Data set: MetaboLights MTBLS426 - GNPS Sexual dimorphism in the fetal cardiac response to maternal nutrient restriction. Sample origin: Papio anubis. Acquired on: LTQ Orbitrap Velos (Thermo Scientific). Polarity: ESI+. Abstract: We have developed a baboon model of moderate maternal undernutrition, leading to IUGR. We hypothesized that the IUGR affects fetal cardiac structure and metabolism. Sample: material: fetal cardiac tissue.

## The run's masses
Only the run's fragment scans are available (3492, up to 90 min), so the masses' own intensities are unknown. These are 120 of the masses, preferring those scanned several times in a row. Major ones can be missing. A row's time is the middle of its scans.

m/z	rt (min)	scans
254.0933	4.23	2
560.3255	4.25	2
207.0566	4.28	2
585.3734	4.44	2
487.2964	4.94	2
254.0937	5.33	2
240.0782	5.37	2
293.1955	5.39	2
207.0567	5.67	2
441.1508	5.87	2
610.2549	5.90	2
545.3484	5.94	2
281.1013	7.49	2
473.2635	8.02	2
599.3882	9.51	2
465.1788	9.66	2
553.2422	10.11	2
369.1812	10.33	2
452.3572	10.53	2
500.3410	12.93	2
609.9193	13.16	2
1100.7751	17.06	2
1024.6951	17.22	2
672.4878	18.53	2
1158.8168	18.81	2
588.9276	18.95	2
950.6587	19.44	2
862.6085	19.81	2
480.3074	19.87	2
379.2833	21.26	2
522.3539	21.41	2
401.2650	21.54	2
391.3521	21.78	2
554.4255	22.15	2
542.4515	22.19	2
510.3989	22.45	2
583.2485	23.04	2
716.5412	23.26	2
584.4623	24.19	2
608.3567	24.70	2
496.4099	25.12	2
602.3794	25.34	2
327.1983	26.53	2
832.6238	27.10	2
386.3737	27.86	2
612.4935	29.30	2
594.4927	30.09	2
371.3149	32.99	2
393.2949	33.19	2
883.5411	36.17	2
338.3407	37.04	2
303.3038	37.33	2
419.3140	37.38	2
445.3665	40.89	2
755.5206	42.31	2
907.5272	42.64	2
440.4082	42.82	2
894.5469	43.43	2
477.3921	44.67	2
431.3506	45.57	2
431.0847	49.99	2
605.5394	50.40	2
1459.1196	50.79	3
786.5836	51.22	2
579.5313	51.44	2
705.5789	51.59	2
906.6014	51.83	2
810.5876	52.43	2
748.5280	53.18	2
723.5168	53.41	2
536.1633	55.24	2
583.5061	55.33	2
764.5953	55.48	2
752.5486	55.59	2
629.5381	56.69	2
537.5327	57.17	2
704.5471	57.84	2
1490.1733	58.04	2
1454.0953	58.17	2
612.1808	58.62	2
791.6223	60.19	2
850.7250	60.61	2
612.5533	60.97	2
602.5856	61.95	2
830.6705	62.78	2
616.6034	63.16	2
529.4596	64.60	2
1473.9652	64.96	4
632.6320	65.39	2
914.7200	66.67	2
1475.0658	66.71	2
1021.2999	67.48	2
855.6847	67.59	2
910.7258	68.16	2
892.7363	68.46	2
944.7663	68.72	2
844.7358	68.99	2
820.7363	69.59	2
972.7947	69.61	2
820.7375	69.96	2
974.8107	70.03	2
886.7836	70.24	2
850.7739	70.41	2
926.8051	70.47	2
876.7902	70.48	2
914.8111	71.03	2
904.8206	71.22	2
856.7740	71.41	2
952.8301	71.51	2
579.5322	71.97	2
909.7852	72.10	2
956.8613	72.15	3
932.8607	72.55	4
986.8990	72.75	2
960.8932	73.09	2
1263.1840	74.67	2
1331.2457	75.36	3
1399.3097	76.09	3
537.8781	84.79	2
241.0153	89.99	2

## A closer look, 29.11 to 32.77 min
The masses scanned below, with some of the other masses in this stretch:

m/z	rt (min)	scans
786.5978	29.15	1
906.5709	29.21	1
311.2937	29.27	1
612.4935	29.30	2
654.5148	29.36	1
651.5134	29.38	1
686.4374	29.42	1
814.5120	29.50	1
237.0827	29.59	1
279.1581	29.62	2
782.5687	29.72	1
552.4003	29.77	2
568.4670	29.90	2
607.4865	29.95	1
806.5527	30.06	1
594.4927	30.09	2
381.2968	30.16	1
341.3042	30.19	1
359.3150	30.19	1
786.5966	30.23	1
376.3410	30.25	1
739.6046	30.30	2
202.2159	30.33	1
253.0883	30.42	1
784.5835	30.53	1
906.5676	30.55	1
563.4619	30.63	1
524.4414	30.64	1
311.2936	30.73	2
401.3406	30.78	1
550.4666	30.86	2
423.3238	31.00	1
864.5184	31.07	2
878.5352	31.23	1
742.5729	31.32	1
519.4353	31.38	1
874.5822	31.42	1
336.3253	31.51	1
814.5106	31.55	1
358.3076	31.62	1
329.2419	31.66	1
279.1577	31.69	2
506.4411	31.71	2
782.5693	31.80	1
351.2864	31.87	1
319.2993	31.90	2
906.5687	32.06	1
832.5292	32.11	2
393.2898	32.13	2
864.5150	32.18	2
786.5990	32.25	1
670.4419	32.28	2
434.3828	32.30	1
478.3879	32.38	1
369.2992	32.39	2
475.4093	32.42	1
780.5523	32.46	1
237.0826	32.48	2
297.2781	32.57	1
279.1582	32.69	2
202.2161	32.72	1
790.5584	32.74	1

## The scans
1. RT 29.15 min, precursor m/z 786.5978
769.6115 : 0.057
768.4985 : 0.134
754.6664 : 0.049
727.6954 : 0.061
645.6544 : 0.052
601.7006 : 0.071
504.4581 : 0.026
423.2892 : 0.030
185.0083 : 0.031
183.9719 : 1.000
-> Best ion formula, uncertain: C44H85NO8P+. Much of the strong signal is not assigned to this ion.

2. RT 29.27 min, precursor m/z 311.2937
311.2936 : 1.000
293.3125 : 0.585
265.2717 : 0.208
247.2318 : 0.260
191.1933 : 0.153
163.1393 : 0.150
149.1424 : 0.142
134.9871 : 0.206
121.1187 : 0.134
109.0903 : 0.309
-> Best ion formula, uncertain: C20H39O2+. Much of the strong signal is not assigned to this ion.

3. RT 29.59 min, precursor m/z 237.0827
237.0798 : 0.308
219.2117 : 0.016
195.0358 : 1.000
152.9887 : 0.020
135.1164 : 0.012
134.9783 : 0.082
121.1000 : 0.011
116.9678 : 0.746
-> Likely inorganic or metal-containing ion. Estimated probability 0.93.

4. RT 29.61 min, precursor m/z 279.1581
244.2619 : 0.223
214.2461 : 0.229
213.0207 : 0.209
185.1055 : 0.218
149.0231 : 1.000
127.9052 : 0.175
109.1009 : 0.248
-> Likely formula C16H22O4 ([M+H]+, ion C16H23O4+). Estimated probability 0.95.
Peak formulas, by exact mass: 109.1009 = C8H13+ (loss of C8H10O4); 149.0231 = C8H5O3+ (loss of C8H18O)

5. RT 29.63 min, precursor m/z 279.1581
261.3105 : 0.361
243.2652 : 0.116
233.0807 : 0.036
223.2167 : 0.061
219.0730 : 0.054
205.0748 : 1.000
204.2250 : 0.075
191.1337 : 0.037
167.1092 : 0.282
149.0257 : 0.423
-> Composition C16H23O4+; not identified further. This scan alone may not settle the call. Much of the strong signal is not assigned to this ion.

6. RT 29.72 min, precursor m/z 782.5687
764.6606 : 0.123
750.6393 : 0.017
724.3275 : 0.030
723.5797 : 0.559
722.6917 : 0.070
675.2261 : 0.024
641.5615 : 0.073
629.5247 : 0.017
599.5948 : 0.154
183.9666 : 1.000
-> Best ion formula, uncertain: C44H81NO8P+. This scan alone may not settle the call. Much of the strong signal is not assigned to this ion.

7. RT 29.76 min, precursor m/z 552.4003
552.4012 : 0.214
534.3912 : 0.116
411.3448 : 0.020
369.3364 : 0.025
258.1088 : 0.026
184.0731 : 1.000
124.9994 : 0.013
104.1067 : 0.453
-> Level 3: LPC 20:0 | C28H58NO7P | [M+H]+.
Peak formulas, by exact mass: 104.1067 = C5H14NO+; 184.0731 = C5H15NO4P+; 534.3912 = C28H57NO6P+ (loss of H2O); 552.4012 = C28H59NO7P+ (precursor)

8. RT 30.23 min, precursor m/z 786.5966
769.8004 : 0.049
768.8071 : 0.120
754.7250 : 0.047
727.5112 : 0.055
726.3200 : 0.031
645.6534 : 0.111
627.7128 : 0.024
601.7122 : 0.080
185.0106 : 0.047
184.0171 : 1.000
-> Best ion formula, uncertain: C44H85NO8P+.

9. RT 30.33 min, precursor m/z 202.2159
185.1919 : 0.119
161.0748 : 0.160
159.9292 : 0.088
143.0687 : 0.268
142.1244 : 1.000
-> Composition C12H28NO+; not identified further. Much of the strong signal is not assigned to this ion.

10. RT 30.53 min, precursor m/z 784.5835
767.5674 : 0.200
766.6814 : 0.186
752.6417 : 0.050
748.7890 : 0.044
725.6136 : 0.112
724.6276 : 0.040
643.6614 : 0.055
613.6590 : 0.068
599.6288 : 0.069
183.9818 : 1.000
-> Best ion formula, uncertain: C44H83NO8P+. This scan alone may not settle the call. Much of the strong signal is not assigned to this ion.

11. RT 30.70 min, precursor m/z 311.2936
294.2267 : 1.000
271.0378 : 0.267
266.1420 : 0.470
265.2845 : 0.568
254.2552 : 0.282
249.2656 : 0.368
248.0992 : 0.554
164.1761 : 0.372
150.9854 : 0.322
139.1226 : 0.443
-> Best ion formula, uncertain: C20H39O2+.

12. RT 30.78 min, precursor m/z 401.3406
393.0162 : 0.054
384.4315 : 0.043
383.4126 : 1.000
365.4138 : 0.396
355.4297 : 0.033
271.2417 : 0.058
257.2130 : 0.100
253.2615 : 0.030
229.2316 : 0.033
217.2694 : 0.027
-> Best ion formula, uncertain: C27H45O2+. This scan alone may not settle the call. Much of the strong signal is not assigned to this ion.

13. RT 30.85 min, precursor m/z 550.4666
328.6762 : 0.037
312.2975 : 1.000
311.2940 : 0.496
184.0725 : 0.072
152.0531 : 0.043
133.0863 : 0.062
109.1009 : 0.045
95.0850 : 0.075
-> Best ion formula, uncertain: C30H64NO7+.

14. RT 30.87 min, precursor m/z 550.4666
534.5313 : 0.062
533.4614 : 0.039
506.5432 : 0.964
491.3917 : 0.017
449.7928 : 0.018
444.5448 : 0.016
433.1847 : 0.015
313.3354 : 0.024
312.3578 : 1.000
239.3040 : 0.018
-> Best ion formula, uncertain: C30H64NO7+. This scan alone may not settle the call.

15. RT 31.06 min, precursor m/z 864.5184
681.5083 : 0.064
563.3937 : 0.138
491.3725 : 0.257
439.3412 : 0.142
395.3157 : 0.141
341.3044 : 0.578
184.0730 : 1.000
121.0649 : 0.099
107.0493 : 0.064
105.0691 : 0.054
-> Fragments with one fitting formula: 121.0649 C8H9O+, 107.0493 C7H7O+, 105.0691 C8H9+.

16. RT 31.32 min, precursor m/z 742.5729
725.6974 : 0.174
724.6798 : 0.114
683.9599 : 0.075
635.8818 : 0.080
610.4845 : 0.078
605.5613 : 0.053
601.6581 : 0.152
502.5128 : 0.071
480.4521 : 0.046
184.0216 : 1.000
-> Best ion formula, uncertain: C42H81NO7P+. Much of the strong signal is not assigned to this ion.

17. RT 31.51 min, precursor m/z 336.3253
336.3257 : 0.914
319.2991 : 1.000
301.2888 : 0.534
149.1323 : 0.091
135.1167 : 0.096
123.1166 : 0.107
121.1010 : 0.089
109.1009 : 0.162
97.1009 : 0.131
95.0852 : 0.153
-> Composition C22H42NO+; not identified further. Estimated probability 0.98.
Peak formulas, by exact mass: 95.0852 = C7H11+; 97.1009 = C7H13+; 109.1009 = C8H13+; 121.1010 = C9H13+; 123.1166 = C9H15+; 135.1167 = C10H15+; 149.1323 = C11H17+ (loss of C11H25NO); 301.2888 = C22H37+ (loss of H2O + NH3); 319.2991 = C22H39O+ (loss of NH3); 336.3257 = C22H42NO+ (precursor)

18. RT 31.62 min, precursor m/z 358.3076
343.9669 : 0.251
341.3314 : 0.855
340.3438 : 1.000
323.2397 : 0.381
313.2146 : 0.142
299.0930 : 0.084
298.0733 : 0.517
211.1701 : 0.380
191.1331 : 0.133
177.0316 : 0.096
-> Best ion formula, uncertain: C22H41NNaO+. Another ion of the same compound would help confirm this. Much of the strong signal is not assigned to this ion.

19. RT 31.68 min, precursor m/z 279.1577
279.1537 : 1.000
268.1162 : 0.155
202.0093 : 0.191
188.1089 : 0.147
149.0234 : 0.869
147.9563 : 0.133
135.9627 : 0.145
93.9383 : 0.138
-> Likely formula C16H22O4 ([M+H]+, ion C16H23O4+).

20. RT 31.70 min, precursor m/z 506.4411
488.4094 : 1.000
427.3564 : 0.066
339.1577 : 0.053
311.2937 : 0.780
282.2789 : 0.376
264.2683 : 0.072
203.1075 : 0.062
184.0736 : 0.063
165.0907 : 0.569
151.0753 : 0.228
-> Tentative formulas, best first: C28H60NO6+ 0.39.

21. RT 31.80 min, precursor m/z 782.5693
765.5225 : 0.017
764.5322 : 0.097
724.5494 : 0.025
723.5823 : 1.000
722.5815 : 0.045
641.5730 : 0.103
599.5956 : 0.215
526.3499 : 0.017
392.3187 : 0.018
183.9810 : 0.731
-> Best ion formula, uncertain: C44H81NO8P+.

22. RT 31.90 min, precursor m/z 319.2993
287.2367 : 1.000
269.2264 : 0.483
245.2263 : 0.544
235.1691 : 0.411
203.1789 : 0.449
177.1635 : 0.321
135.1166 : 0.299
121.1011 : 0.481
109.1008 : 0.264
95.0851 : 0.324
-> Best ion formula, uncertain: C22H39O+. Estimated probability 0.53.
Peak formulas, by exact mass: 95.0851 = C7H11+; 109.1008 = C8H13+; 121.1011 = C9H13+ (loss of C13H26O); 135.1166 = C10H15+ (loss of C12H24O); 177.1635 = C13H21+ (loss of C9H18O); 203.1789 = C15H23+ (loss of C7H16O); 245.2263 = C18H29+ (loss of C4H10O)

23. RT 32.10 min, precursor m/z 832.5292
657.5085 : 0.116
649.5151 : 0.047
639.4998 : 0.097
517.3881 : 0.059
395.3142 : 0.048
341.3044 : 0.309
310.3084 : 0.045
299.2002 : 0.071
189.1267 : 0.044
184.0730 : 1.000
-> [M+H]+ of C43H78NO12P; a weak lead is CCCCCCCCCCCCCCCCCC(=O)OCC(COP(=O)(O)OCCN)OC(=O)CCCC=CCC1C2CC(OO2)C1C=CC(CCCCC)OO or something close to it. Estimated probability 0.55.
Chance of each structure for C43H78NO12P [M+H]+: CCCCCCCCCCCCCCCCCC(=O)OCC(COP(=O)(O)OCCN)OC(=O)CCCC=CCC1C2CC(OO2)C1C=CC(CCCCC)OO 7%; CCCCCCCCC=CCCCCCCCC(=O)OCC(COP(=O)(O)OCCN)OC(=O)CCCC=CCC1C(O)CC(O)OC1C=CC(O)CCCCC 4%; something else 89%
Peak formulas, by exact mass: 184.0730 = C5H15NO4P+; 189.1267 = C13H17O+; 299.2002 = C20H27O2+; 310.3084 = C20H40NO+; 341.3044 = C21H41O3+; 395.3142 = C24H43O4+; 517.3881 = C32H53O5+; 649.5151 = C36H74O7P+ (loss of C7H5NO5)

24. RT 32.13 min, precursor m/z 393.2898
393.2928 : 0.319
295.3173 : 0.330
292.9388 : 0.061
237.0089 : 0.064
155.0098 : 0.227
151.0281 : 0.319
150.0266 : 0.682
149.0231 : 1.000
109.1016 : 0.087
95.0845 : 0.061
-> Fragments with one fitting formula: 109.1016 C8H13+, 95.0845 C7H11+.

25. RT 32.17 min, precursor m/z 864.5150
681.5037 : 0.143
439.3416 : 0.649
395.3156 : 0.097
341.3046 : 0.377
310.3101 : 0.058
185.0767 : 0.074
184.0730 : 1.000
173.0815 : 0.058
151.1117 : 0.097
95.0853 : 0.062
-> Fragments with one fitting formula: 151.1117 C10H15O+, 95.0853 C7H11+.

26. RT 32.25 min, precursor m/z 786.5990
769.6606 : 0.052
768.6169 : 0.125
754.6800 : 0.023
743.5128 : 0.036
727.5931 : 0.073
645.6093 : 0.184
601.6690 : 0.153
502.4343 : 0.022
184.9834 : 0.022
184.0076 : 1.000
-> Best ion formula, uncertain: C44H85NO8P+.

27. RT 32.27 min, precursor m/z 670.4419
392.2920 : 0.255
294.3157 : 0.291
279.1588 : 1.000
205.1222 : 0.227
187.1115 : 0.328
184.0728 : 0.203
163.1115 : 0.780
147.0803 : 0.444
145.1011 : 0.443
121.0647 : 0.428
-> Best ion formula, uncertain: C36H65NO8P+. Estimated probability 0.53.
Peak formulas, by exact mass: 121.0647 = C8H9O+; 145.1011 = C11H13+; 147.0803 = C10H11O+; 163.1115 = C11H15O+; 184.0728 = C5H15NO4P+; 187.1115 = C13H15O+; 205.1222 = C13H17O2+; 279.1588 = C16H23O4+; 294.3157 = C20H40N+; 392.2920 = C20H43NO4P+

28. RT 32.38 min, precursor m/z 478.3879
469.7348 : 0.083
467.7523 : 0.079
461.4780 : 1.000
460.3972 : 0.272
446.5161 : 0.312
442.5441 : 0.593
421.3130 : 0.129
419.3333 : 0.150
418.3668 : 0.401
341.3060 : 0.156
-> Best ion formula, uncertain: C29H52NO4+. Much of the strong signal is not assigned to this ion.

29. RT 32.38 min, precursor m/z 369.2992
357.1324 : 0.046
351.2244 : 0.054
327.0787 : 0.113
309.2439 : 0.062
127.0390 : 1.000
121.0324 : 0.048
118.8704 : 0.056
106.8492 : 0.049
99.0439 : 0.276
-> Likely formula C22H40O4 ([M+H]+, ion C22H41O4+). Estimated probability 0.95. Class: Fatty Acyls.
Chance of each structure for C22H40O4 [M+H]+: dioctyl hex-3-enedioate, CCCCCCCCOC(=O)CC=CCC(=O)OCCCCCCCC 10%; dioctyl (Z)-2,3-dimethylbut-2-enedioate, CCCCCCCCOC(=O)C(C)=C(C)C(=O)OCCCCCCCC 6%; bis(2-ethylhexyl) 2-methylidenepentanedioate, C=C(CCC(=O)OCC(CC)CCCC)C(=O)OCC(CC)CCCC 3%; something else 81%
Peak formulas, by exact mass: 99.0439 = C5H7O2+; 127.0390 = C6H7O3+; 309.2439 = C19H33O3+ (loss of C3H8O)

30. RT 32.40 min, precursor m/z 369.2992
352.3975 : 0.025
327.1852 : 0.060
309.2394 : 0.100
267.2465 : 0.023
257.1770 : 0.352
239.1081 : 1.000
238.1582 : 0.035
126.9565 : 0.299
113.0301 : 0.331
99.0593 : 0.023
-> Composition C22H41O4+; not identified further. This scan alone may not settle the call. Much of the strong signal is not assigned to this ion.

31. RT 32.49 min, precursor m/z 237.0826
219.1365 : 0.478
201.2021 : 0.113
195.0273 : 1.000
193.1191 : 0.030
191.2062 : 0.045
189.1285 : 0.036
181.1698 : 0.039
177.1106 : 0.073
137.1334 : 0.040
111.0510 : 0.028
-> Likely inorganic or metal-containing ion. This scan alone may not settle the call. Estimated probability 0.91.

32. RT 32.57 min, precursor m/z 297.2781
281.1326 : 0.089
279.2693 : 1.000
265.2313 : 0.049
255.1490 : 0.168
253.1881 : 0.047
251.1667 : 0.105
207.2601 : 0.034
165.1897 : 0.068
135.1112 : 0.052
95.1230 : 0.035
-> Likely formula C19H36O2 ([M+H]+, ion C19H37O2+). Estimated probability 0.88.
Peak formulas, by exact mass: 279.2693 = C19H35O+ (loss of H2O)

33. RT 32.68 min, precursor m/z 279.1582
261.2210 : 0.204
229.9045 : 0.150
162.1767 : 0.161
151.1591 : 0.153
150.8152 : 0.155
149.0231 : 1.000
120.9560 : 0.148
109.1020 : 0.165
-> Likely formula C16H22O4 ([M+H]+, ion C16H23O4+). This scan alone may not settle the call. Estimated probability 0.85.
Chance of each structure for C16H22O4 [M+H]+: Dibutyl phthalate, CCCCOC(=O)c1ccccc1C(=O)OCCCC 28%; Diisobutyl phthalate, CC(C)COC(=O)c1ccccc1C(=O)OCC(C)C 6%; Octyl hydrogen phthalate, CCCCCCCCOC(=O)c1ccccc1C(=O)O 5%; something else 61%
Peak formulas, by exact mass: 109.1020 = C8H13+ (loss of C8H10O4); 149.0231 = C8H5O3+ (loss of C8H18O)

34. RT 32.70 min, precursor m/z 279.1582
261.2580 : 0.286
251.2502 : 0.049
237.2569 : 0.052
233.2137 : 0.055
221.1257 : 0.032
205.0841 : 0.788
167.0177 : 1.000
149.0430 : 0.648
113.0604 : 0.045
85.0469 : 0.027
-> Best ion formula, uncertain: C16H23O4+. Much of the strong signal is not assigned to this ion.

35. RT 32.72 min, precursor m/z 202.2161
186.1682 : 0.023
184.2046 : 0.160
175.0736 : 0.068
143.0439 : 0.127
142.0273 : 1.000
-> Best ion formula, uncertain: C12H28NO+. Much of the strong signal is not assigned to this ion.

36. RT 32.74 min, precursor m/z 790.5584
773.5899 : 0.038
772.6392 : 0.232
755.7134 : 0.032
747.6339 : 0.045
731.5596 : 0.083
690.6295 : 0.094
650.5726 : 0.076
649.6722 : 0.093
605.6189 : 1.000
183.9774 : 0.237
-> Best ion formula, uncertain: C42H81NO10P+. Estimated probability 0.60.
Peak formulas, by exact mass: 605.6189 = C41H81O2+ (loss of CNO8P); 650.5726 = C40H76NO5+ (loss of C2H5O5P); 731.5596 = C41H80O8P+ (loss of CHNO2)

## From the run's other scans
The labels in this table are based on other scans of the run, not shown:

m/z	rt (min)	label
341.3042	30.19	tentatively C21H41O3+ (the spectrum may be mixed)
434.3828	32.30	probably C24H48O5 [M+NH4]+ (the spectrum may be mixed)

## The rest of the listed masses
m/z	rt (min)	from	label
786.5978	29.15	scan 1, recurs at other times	tentatively C44H85NO8P+ (the spectrum may be mixed) (perhaps background, or a peak's tail)
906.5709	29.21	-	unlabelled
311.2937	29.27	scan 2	tentatively C20H39O2+ (the spectrum may be mixed)
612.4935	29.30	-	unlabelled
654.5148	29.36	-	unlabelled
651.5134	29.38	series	probably an ethoxylated polymer, one of a series 44.026 Da apart in neutral mass
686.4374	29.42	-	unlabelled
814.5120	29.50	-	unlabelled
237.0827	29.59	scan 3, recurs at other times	probably an inorganic or metal-containing ion (perhaps background, or a peak's tail)
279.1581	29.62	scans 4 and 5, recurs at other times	probably C16H22O4 [M+H]+ (perhaps background, or a peak's tail)
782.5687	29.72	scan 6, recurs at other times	tentatively C44H81NO8P+ (the spectrum may be mixed) (perhaps background, or a peak's tail)
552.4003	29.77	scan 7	LPC 20:0, C28H58NO7P [M+H]+
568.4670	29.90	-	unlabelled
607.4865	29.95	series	probably an ethoxylated polymer, one of a series 44.026 Da apart in neutral mass
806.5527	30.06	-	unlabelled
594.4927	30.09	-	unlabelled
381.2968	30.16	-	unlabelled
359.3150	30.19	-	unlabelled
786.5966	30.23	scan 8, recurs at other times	tentatively C44H85NO8P+ (perhaps background, or a peak's tail)
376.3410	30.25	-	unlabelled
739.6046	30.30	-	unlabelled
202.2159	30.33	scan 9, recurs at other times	probably C12H28NO+ (the spectrum may be mixed) (perhaps background, or a peak's tail)
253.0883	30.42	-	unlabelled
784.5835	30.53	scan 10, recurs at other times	tentatively C44H83NO8P+ (the spectrum may be mixed) (perhaps background, or a peak's tail)
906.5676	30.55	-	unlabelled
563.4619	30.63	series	probably an ethoxylated polymer, one of a series 44.026 Da apart in neutral mass
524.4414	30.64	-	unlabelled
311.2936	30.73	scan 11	tentatively C20H39O2+
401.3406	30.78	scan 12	tentatively C27H45O2+ (the spectrum may be mixed)
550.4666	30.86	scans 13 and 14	tentatively C30H64NO7+
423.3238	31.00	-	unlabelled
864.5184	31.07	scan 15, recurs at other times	unlabelled (perhaps background, or a peak's tail)
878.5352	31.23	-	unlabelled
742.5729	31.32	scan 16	tentatively C42H81NO7P+ (the spectrum may be mixed)
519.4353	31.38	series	probably an ethoxylated polymer, one of a series 44.026 Da apart in neutral mass
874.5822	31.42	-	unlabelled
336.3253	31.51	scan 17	C22H42NO+
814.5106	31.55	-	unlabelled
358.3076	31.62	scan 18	tentatively C22H41NNaO+ (the spectrum may be mixed)
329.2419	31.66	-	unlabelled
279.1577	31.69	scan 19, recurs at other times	probably C16H22O4 [M+H]+ (perhaps background, or a peak's tail)
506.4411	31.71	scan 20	unlabelled
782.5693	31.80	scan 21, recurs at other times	tentatively C44H81NO8P+ (perhaps background, or a peak's tail)
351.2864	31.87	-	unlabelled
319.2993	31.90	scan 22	tentatively C22H39O+
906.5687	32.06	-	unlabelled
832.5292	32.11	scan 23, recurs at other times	tentatively CCCCCCCCCCCCCCCCCC(=O)OCC(COP(=O)(O)OCCN)OC(=O)CCCC=CCC1C2CC(OO2)C1C=CC(CCCCC)OO or an isomer, C43H78NO12P [M+H]+ (perhaps background, or a peak's tail)
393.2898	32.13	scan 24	unlabelled
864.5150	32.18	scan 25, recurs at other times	unlabelled (perhaps background, or a peak's tail)
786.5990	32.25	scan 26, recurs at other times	tentatively C44H85NO8P+ (perhaps background, or a peak's tail)
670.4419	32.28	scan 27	tentatively C36H65NO8P+
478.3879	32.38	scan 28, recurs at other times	tentatively C29H52NO4+ (the spectrum may be mixed) (perhaps background, or a peak's tail)
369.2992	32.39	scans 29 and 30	probably C22H40O4 [M+H]+
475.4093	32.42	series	probably an ethoxylated polymer, one of a series 44.026 Da apart in neutral mass
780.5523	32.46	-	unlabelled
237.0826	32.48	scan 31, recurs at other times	probably an inorganic or metal-containing ion (perhaps background, or a peak's tail)
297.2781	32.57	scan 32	probably C19H36O2 [M+H]+
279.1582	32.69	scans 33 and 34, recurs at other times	probably C16H22O4 [M+H]+ (perhaps background, or a peak's tail)
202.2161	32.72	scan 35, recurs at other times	tentatively C12H28NO+ (the spectrum may be mixed) (perhaps background, or a peak's tail)
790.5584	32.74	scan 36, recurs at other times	tentatively C42H81NO10P+ (perhaps background, or a peak's tail)